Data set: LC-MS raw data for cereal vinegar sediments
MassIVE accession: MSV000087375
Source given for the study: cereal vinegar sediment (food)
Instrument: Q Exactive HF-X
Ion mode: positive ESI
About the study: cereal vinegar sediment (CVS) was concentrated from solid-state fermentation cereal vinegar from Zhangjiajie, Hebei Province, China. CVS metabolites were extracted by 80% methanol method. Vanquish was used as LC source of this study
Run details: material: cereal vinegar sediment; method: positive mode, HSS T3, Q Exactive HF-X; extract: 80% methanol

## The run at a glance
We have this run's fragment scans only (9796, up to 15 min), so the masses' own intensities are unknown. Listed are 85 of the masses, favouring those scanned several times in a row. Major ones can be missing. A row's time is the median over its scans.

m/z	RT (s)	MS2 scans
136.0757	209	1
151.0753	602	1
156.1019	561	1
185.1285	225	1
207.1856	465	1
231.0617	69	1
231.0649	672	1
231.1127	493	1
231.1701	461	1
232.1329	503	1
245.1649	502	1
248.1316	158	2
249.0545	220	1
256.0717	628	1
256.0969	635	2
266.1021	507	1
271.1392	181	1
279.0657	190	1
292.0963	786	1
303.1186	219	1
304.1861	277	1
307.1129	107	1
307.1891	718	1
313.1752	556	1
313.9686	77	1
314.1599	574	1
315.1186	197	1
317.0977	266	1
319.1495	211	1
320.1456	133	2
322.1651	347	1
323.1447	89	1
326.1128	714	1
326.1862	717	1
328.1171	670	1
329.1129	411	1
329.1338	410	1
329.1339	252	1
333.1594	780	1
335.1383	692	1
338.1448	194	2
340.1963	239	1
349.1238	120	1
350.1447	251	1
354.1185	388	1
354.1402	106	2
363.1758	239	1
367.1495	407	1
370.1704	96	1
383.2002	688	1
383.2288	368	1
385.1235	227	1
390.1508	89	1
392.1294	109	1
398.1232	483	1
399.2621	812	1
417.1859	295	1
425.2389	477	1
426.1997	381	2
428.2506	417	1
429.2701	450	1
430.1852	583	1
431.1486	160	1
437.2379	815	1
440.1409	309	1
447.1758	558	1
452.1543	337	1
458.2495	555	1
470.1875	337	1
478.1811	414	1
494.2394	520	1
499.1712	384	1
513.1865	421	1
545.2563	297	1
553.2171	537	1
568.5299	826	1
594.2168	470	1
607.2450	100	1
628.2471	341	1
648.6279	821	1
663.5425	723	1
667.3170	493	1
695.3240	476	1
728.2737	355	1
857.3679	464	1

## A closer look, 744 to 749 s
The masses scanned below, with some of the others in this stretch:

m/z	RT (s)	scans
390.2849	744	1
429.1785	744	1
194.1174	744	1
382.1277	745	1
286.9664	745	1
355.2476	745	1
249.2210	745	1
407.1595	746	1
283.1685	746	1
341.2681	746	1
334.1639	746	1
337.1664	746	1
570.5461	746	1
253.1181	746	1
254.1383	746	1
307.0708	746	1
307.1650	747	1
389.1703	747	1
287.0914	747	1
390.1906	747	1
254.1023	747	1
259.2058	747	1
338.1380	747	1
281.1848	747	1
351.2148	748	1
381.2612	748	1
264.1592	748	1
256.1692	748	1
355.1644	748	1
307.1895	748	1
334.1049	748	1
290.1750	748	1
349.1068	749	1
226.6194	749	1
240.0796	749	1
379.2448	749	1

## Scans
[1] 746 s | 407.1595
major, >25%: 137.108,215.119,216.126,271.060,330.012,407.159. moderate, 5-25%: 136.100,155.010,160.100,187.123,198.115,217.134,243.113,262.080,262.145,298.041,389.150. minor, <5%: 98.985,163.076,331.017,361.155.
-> Losses from the precursor: H2O to 389.150. Fragments with one fitting formula: 137.108 C8H13N2+.

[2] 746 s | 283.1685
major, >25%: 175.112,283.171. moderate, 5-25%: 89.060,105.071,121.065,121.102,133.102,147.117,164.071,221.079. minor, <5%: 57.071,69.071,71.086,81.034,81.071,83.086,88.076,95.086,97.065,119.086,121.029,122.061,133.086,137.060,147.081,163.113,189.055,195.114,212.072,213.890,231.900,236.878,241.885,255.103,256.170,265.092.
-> Composition C19H23O2+; not identified further. This scan alone may not settle the call. Estimated probability 0.93.
Annotated peaks:
- 57.071 C4H9+
- 69.071 C5H9+
- 71.086 C5H11+
- 81.034 C5H5O+
- 81.071 C6H9+
- 83.086 C6H11+
- 95.086 C7H11+ (C12H12O2 lost)
- 97.065 C6H9O+ (C13H14O lost)
- 105.071 C8H9+ (C11H14O2 lost)
- 119.086 C9H11+ (C10H12O2 lost)
- 121.029 C7H5O2+ (C12H18 lost)
- 121.065 C8H9O+ (C11H14O lost)
- 121.102 C9H13+ (C10H10O2 lost)
- 133.102 C10H13+ (C9H10O2 lost)
- 137.060 C8H9O2+ (C11H14 lost)
- 147.081 C10H11O+ (C9H12O lost)
- 147.117 C11H15+ (C8H8O2 lost)
- 163.113 C11H15O+ (C8H8O lost)
- 175.112 C12H15O+ (C7H8O lost)
- 283.171 C19H23O2+ (precursor)

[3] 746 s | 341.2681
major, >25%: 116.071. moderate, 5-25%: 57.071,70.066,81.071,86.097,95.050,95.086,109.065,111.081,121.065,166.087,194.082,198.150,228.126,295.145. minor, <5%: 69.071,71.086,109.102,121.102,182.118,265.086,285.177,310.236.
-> Fragments with one fitting formula: 121.065 C8H9O+, 116.071 C5H10NO2+, 111.081 C7H11O+, 109.065 C7H9O+, 95.086 C7H11+, 95.050 C6H7O+, 86.097 C5H12N+, 81.071 C6H9+, 70.066 C4H8N+, 57.071 C4H9+.

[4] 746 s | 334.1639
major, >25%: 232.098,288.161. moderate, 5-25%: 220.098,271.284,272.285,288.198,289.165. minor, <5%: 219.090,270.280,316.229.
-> Likely formula C18H23NO5 ([M+H]+, ion C18H24NO5+). Estimated probability 0.94. Class: Carboxylic acids and derivatives.
Annotated peaks:
- 220.098 C12H14NO3+ (C6H10O2 lost)
- 232.098 C13H14NO3+ (C5H10O2 lost)
- 288.161 C17H22NO3+ (CH2O2 lost)

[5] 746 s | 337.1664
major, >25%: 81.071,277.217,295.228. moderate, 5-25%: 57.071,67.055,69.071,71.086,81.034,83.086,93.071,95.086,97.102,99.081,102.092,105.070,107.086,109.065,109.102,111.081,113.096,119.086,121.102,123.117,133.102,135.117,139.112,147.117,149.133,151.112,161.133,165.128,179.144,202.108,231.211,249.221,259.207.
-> Fragments with one fitting formula: 165.128 C11H17O+, 161.133 C12H17+, 151.112 C10H15O+, 149.133 C11H17+, 147.117 C11H15+, 139.112 C9H15O+, 135.117 C10H15+, 133.102 C10H13+, 123.117 C9H15+, 121.102 C9H13+, 119.086 C9H11+, 113.096 C7H13O+, 111.081 C7H11O+, 109.102 C8H13+, 109.065 C7H9O+, 107.086 C8H11+, 105.070 C8H9+, 102.092 C5H12NO+, 99.081 C6H11O+, 97.102 C7H13+, 95.086 C7H11+, 93.071 C7H9+, 83.086 C6H11+, 81.071 C6H9+, 81.034 C5H5O+, 71.086 C5H11+, 69.071 C5H9+, 67.055 C5H7+, 57.071 C4H9+.

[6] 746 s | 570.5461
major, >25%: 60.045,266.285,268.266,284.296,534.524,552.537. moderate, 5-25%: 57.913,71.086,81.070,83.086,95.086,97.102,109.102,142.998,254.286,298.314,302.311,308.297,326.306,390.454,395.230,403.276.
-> Likely formula C35H71NO4 ([M+H]+, ion C35H72NO4+). Estimated probability 0.97.
Annotated peaks:
- 60.045 C2H6NO+
- 71.086 C5H11+
- 81.070 C6H9+
- 83.086 C6H11+
- 95.086 C7H11+
- 97.102 C7H13+
- 109.102 C8H13+
- 254.286 C17H36N+
- 266.285 C18H36N+
- 268.266 C17H34NO+
- 284.296 C18H38NO+
- 308.297 C20H38NO+
- 326.306 C20H40NO2+
- 552.537 C35H70NO3+ (H2O lost)

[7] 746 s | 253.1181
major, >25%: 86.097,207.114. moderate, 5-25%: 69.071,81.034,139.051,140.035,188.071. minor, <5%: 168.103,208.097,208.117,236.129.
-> Likely formula C12H16N2O4 ([M+H]+, ion C12H17N2O4+). Estimated probability 0.93. Class: Carboxylic acids and derivatives.
Annotated peaks:
- 69.071 C5H9+ (C7H8N2O4 lost)
- 81.034 C5H5O+ (C7H12N2O3 lost)
- 86.097 C5H12N+ (C7H5NO4 lost)
- 139.051 C6H7N2O2+ (C6H10O2 lost)
- 140.035 C6H6NO3+ (C6H11NO lost)
- 168.103 C9H14NO2+ (C3H3NO2 lost)
- 188.071 C11H10NO2+
- 207.114 C11H15N2O2+ (CH2O2 lost)
- 208.097 C11H14NO3+ (CH3NO lost)
Candidates for C12H16N2O4 [M+H]+, with the chance of each:
- 0.16 CCC(C)C(NC(=O)c1ncccc1O)C(=O)O
- 0.84 not listed

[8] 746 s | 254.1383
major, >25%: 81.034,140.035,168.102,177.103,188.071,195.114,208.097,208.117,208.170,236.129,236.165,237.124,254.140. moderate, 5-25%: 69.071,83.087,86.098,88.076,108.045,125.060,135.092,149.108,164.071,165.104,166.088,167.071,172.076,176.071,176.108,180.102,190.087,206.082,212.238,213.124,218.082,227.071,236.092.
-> Ion formula probably C13H20NO4+. The call may need more than this one scan.

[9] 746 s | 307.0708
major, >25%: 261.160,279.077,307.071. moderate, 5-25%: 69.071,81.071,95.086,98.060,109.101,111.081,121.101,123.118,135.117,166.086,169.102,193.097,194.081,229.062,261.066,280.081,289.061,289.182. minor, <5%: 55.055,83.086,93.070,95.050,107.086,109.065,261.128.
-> Losses from the precursor: CO to 279.077. Fragments with one fitting formula: 111.081 C7H11O+, 98.060 C5H8NO+, 95.086 C7H11+, 81.071 C6H9+, 69.071 C5H9+.

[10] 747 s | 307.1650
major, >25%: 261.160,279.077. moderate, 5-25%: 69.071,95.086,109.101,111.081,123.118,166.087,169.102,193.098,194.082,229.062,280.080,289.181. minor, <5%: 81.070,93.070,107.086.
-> Composition C16H23N2O4+; not identified further.

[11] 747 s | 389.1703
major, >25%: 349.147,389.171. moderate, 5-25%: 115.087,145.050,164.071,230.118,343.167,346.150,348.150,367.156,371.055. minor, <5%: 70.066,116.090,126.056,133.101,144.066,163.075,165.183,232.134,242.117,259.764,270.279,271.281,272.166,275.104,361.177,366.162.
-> Losses from the precursor: CH2O2 to 343.167. Fragments with one fitting formula: 145.050 C6H9O4+, 144.066 C6H10NO3+, 126.056 C6H8NO2+, 115.087 C5H11N2O+, 70.066 C4H8N+.

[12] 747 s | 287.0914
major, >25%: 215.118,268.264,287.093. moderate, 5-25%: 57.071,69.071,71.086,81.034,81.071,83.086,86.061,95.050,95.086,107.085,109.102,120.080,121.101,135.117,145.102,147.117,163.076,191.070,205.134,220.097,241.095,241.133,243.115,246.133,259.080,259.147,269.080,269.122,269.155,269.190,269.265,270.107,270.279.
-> Fragments with one fitting formula: 145.102 C11H13+, 109.102 C8H13+, 95.086 C7H11+, 95.050 C6H7O+, 86.061 C4H8NO+, 83.086 C6H11+, 81.071 C6H9+, 81.034 C5H5O+, 71.086 C5H11+, 69.071 C5H9+, 57.071 C4H9+.

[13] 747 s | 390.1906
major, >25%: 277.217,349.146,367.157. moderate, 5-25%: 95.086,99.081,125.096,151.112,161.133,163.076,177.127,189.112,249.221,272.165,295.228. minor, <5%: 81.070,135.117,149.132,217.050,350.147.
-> Fragments with one fitting formula: 161.133 C12H17+, 99.081 C6H11O+, 95.086 C7H11+.

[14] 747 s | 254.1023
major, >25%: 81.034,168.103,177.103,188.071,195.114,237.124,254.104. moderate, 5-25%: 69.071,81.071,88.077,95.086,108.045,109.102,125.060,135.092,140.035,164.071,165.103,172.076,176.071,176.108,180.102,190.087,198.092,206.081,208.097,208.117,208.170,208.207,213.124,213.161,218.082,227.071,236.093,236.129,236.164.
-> Ion formula probably C12H16NO5+. Another ion of the same compound would help confirm this. Estimated probability 0.59.
Annotated peaks:
- 69.071 C5H9+ (C7H7NO5 lost)
- 81.034 C5H5O+ (C7H11NO4 lost)
- 81.071 C6H9+ (C6H7NO5 lost)
- 88.077 C4H10NO+ (C8H6O4 lost)
- 95.086 C7H11+ (C5H5NO5 lost)
- 108.045 C6H6NO+ (C6H10O4 lost)
- 109.102 C8H13+ (C4H3NO5 lost)
- 125.060 C7H9O2+ (C5H7NO3 lost)
- 140.035 C6H6NO3+ (C6H10O2 lost)
- 164.071 C9H10NO2+ (C3H6O3 lost)
- 168.103 C9H14NO2+ (C3H2O3 lost)
- 172.076 C11H10NO+
- 176.071 C10H10NO2+ (C2H6O3 lost)
- 176.108 C11H14NO+ (CH2O4 lost)
- 180.102 C10H14NO2+ (C2H2O3 lost)
- 188.071 C11H10NO2+
- 190.087 C11H12NO2+ (CH2O2 + H2O lost)
- 206.081 C11H12NO3+ (CH4O2 lost)
- 208.097 C11H14NO3+ (CH2O2 lost)
- 218.082 C12H12NO3+ (2 H2O lost)
- 236.093 C12H14NO4+ (H2O lost)
- 254.104 C12H16NO5+ (precursor)

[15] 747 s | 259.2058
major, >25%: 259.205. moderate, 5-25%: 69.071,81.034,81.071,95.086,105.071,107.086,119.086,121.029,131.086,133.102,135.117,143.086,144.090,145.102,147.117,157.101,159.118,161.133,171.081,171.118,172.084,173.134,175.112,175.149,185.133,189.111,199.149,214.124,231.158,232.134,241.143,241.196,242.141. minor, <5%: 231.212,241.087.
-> Composition C18H27O+; not identified further. Estimated probability 1.00.
Annotated peaks:
- 69.071 C5H9+ (C13H18O lost)
- 81.034 C5H5O+ (C13H22 lost)
- 81.071 C6H9+ (C12H18O lost)
- 95.086 C7H11+ (C11H16O lost)
- 105.071 C8H9+ (C10H18O lost)
- 107.086 C8H11+ (C10H16O lost)
- 119.086 C9H11+ (C9H16O lost)
- 131.086 C10H11+ (C8H16O lost)
- 133.102 C10H13+ (C8H14O lost)
- 135.117 C10H15+ (C8H12O lost)
- 143.086 C11H11+ (C7H16O lost)
- 145.102 C11H13+ (C7H14O lost)
- 147.117 C11H15+ (C7H12O lost)
- 157.101 C12H13+ (C6H14O lost)
- 159.118 C12H15+ (C6H12O lost)
- 161.133 C12H17+ (C6H10O lost)
- 171.118 C13H15+ (C5H12O lost)
- 173.134 C13H17+ (C5H10O lost)
- 175.112 C12H15O+ (C6H12 lost)
- 175.149 C13H19+ (C5H8O lost)
- 185.133 C14H17+ (C4H10O lost)
- 199.149 C15H19+ (C3H8O lost)
- 231.212 C17H27+ (CO lost)
- 241.196 C18H25+ (H2O lost)
- 259.205 C18H27O+ (precursor)

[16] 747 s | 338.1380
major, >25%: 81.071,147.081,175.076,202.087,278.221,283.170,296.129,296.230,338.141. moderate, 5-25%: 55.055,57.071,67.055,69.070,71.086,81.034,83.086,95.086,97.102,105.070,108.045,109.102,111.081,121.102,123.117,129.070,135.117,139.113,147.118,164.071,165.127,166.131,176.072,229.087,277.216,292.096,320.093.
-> Ion formula probably C20H20NO4+. Another ion of the same compound would help confirm this. Estimated probability 0.66.
Annotated peaks:
- 55.055 C4H7+
- 57.071 C4H9+
- 67.055 C5H7+
- 69.070 C5H9+
- 71.086 C5H11+
- 81.034 C5H5O+
- 81.071 C6H9+
- 83.086 C6H11+
- 95.086 C7H11+
- 97.102 C7H13+
- 105.070 C8H9+
- 108.045 C6H6NO+
- 109.102 C8H13+
- 111.081 C7H11O+
- 121.102 C9H13+
- 129.070 C10H9+
- 135.117 C10H15+
- 147.081 C10H11O+ (C10H9NO3 lost)
- 147.118 C11H15+ (C9H5NO4 lost)
- 164.071 C9H10NO2+ (C11H10O2 lost)
- 175.076 C11H11O2+ (C9H9NO2 lost)
- 176.072 C10H10NO2+ (C10H10O2 lost)
- 202.087 C12H12NO2+ (C8H8O2 lost)
- 229.087 C14H13O3+ (C6H7NO lost)
- 296.129 C18H18NO3+ (C2H2O lost)
- 338.141 C20H20NO4+ (precursor)

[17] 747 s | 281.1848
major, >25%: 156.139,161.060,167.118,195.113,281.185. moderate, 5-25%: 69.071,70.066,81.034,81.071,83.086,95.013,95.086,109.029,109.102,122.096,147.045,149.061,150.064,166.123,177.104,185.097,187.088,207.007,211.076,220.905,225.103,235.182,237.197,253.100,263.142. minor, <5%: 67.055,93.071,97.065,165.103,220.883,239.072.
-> Losses from the precursor: CO2 to 237.197, CH2O2 to 235.182. Fragments with one fitting formula: 166.123 C10H16NO+, 156.139 C9H18NO+, 122.096 C8H12N+, 109.102 C8H13+, 109.029 C6H5O2+, 97.065 C6H9O+, 95.086 C7H11+, 95.013 C5H3O2+, 83.086 C6H11+, 81.071 C6H9+, 81.034 C5H5O+, 69.071 C5H9+, 67.055 C5H7+. Formula candidates: C15H25N2O3+, score 0.50.

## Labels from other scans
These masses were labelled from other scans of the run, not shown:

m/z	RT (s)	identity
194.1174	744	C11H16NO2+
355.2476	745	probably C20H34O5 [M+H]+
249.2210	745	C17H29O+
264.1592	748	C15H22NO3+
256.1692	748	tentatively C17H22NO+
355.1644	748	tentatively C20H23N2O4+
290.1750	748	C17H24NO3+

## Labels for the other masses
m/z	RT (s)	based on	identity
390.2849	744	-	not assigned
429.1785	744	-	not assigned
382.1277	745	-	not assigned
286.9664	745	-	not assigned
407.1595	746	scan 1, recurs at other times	not assigned (perhaps background, or a peak's tail)
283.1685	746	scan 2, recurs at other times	probably C19H23O2+ (perhaps background, or a peak's tail)
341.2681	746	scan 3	not assigned
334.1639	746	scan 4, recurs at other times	probably C18H23NO5 [M+H]+ (perhaps background, or a peak's tail)
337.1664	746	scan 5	not assigned
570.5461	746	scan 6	probably C35H71NO4 [M+H]+
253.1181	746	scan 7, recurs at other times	probably C12H16N2O4 [M+H]+ (perhaps background, or a peak's tail)
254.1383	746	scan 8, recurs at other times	tentatively C13H20NO4+ (perhaps background, or a peak's tail)
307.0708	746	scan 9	not assigned
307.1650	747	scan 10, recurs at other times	probably C16H23N2O4+ (perhaps background, or a peak's tail)
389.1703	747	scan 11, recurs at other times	not assigned (perhaps background, or a peak's tail)
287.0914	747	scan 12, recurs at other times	not assigned (perhaps background, or a peak's tail)
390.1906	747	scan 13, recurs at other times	not assigned (perhaps background, or a peak's tail)
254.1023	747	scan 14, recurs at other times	tentatively C12H16NO5+ (perhaps background, or a peak's tail)
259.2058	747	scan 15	C18H27O+
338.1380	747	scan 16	tentatively C20H20NO4+
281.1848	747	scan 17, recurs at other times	not assigned (perhaps background, or a peak's tail)
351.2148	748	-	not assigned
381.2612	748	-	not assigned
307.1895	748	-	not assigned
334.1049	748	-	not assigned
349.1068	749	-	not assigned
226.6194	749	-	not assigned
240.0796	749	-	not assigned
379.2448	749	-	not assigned